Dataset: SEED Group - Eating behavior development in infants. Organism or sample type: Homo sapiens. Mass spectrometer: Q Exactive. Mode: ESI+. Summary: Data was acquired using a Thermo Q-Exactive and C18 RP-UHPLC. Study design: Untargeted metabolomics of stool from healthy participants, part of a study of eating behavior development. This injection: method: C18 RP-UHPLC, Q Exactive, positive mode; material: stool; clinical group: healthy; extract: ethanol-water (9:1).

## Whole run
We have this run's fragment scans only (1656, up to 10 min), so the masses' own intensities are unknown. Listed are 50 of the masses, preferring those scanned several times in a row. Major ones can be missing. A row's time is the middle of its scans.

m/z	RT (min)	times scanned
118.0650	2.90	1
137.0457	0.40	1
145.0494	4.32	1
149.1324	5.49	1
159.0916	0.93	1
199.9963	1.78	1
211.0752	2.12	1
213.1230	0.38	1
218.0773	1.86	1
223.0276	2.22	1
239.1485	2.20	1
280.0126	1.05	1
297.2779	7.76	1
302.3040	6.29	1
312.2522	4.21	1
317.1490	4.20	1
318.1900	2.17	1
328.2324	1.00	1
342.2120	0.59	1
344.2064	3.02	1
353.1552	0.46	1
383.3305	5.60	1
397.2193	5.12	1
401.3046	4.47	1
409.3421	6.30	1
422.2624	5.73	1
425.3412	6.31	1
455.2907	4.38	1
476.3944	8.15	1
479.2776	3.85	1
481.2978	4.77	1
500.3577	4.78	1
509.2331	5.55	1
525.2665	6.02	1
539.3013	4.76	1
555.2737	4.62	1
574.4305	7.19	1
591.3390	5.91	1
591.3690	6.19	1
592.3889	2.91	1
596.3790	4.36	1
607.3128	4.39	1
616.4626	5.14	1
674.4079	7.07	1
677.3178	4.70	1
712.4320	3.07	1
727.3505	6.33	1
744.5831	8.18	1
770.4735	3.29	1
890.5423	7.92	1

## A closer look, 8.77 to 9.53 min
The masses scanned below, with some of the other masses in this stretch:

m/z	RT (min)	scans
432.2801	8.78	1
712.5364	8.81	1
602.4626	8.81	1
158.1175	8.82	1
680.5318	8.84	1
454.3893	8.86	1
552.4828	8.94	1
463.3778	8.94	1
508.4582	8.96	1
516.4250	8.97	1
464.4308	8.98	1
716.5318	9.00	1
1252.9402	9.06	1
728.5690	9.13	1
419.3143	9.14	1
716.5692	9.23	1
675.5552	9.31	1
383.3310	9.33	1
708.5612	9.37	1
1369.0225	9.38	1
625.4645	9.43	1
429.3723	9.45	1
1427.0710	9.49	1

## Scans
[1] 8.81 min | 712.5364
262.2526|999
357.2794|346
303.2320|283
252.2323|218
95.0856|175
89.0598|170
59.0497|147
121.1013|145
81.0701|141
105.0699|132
Probably HexCer 34:3;O3, C40H73NO9, as [M+H]+.
Peak assignments: m/z 357.2794 C24H37O2+; m/z 303.2320 C20H31O2+; m/z 262.2526 C18H32N+; m/z 252.2323 C16H30NO+; m/z 121.1013 C9H13+; m/z 105.0699 C8H9+; m/z 95.0856 C7H11+; m/z 81.0701 C6H9+; m/z 59.0497 C3H7O+

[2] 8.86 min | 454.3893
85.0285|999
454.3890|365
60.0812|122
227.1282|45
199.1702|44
Ion formula C27H52NO4+; adduct and structure open. Likely class: Fatty Acyls.
Peak assignments: m/z 454.3890 C27H52NO4+ (precursor); m/z 227.1282 C12H19O4+; m/z 199.1702 C12H23O2+; m/z 85.0285 C4H5O2+; m/z 60.0812 C3H10N+

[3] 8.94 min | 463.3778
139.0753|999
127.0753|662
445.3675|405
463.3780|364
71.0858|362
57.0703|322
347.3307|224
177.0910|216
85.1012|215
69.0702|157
Ion formula C29H51O4+; adduct and structure open.
Peak assignments: m/z 463.3780 C29H51O4+ (precursor); m/z 445.3675 C29H49O3+ (loss of H2O); m/z 347.3307 C24H43O+; m/z 177.0910 C11H13O2+; m/z 139.0753 C8H11O2+; m/z 127.0753 C7H11O2+; m/z 85.1012 C6H13+; m/z 71.0858 C5H11+; m/z 69.0702 C5H9+; m/z 57.0703 C4H9+

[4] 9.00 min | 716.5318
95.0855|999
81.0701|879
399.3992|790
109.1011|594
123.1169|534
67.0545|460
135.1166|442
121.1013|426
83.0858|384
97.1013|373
Best ion formula, uncertain: C39H74NO10+. This ion alone may not settle the call.
Peak assignments: m/z 399.3992 C29H51+; m/z 135.1166 C10H15+; m/z 123.1169 C9H15+; m/z 121.1013 C9H13+; m/z 109.1011 C8H13+; m/z 97.1013 C7H13+; m/z 95.0855 C7H11+; m/z 83.0858 C6H11+; m/z 81.0701 C6H9+; m/z 67.0545 C5H7+

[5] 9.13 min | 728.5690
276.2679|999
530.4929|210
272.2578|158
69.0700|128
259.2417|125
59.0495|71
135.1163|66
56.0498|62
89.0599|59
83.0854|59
[M+H]+ of HexCer 35:2;O3, C41H77NO9.
Peak assignments: m/z 530.4929 C35H64NO2+; m/z 276.2679 C19H34N+; m/z 272.2578 C16H34NO2+; m/z 259.2417 C19H31+; m/z 135.1163 C10H15+; m/z 83.0854 C6H11+; m/z 69.0700 C5H9+; m/z 59.0495 C3H7O+; m/z 56.0498 C3H6N+

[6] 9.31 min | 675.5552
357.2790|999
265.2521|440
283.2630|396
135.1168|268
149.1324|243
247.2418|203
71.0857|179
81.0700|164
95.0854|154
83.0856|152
Ion C42H75O6+, likely [M+H]+ of C42H74O6; structure open.
Peak assignments: m/z 357.2790 C24H37O2+; m/z 283.2630 C18H35O2+; m/z 265.2521 C18H33O+; m/z 247.2418 C18H31+; m/z 149.1324 C11H17+; m/z 135.1168 C10H15+; m/z 95.0854 C7H11+; m/z 83.0856 C6H11+; m/z 81.0700 C6H9+; m/z 71.0857 C5H11+
Candidates for C42H74O6 [M+H]+, with the chance of each: CCCCCCC(O)CCCCCCCCCCC(=O)OC1CCC2(C)C(C1)CC(O)C1C2CCC2(C)C(C(C)CCC(=O)O)CCC12 (in silico), p=0.06; CCCCCCC(O)CCCCCCCCCCC(=O)OC1CCC2(C)C(CCC3C2CC(O)C2(C)C(C(C)CCC(=O)O)CCC32)C1 (in silico), p=0.04; other, p=0.90

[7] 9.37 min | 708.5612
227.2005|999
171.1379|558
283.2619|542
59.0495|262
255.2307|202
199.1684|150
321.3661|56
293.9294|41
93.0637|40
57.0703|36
Ion C38H78NO10+, likely [M+NH4]+ of C38H74O10; structure open.
Peak assignments: m/z 283.2619 C18H35O2+; m/z 255.2307 C16H31O2+; m/z 227.2005 C14H27O2+; m/z 199.1684 C12H23O2+; m/z 171.1379 C10H19O2+; m/z 59.0495 C3H7O+

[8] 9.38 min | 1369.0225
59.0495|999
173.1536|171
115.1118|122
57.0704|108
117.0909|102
Low-mass fragments fit 173.1536 C10H21O2+, 117.0909 C6H13O2+, 115.1118 C7H15O+, 59.0495 C3H7O+, 57.0704 C4H9+.

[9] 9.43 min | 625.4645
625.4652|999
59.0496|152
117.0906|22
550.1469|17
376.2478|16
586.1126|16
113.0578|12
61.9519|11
[M+Na]+ of C34H66O8; a weak lead is CCCCCCCCCCCC(=O)OCCOCCOCCOCCOCCOC(=O)CCCCCCCCCCC or something close to it. Likely class: Fatty Acyls. This ion alone may not settle the call.
Peak assignments: m/z 625.4652 C34H66NaO8+ (precursor); m/z 117.0906 C6H13O2+; m/z 113.0578 C4H10NaO2+; m/z 59.0496 C3H7O+

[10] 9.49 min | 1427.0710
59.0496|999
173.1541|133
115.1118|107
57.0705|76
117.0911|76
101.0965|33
Low-mass fragments fit 173.1541 C10H21O2+, 117.0911 C6H13O2+, 115.1118 C7H15O+, 59.0496 C3H7O+, 57.0705 C4H9+.

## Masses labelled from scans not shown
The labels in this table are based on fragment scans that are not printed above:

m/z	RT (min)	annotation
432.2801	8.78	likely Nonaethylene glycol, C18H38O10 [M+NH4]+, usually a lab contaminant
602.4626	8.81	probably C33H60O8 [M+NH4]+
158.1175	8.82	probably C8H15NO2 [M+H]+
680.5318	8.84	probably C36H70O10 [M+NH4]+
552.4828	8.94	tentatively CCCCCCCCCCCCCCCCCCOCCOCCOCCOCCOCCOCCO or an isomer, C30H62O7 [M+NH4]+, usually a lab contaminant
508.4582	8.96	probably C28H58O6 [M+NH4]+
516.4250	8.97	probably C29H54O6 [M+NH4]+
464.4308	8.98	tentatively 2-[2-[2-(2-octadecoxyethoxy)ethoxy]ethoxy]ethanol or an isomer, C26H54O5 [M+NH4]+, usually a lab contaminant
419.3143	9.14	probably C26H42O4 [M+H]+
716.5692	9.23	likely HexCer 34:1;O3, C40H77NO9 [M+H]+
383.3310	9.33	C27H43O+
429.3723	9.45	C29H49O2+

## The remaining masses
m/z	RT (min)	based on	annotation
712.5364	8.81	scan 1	likely HexCer 34:3;O3, C40H73NO9 [M+H]+
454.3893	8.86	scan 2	C27H52NO4+
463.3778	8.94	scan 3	C29H51O4+
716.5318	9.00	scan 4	tentatively C39H74NO10+
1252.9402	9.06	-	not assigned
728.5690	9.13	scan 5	HexCer 35:2;O3, C41H77NO9 [M+H]+
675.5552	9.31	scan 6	probably C42H74O6 [M+H]+
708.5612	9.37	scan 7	probably C38H74O10 [M+NH4]+
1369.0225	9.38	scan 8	not assigned
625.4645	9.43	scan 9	tentatively CCCCCCCCCCCC(=O)OCCOCCOCCOCCOCCOC(=O)CCCCCCCCCCC or an isomer, C34H66O8 [M+Na]+, usually a lab contaminant
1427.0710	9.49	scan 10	not assigned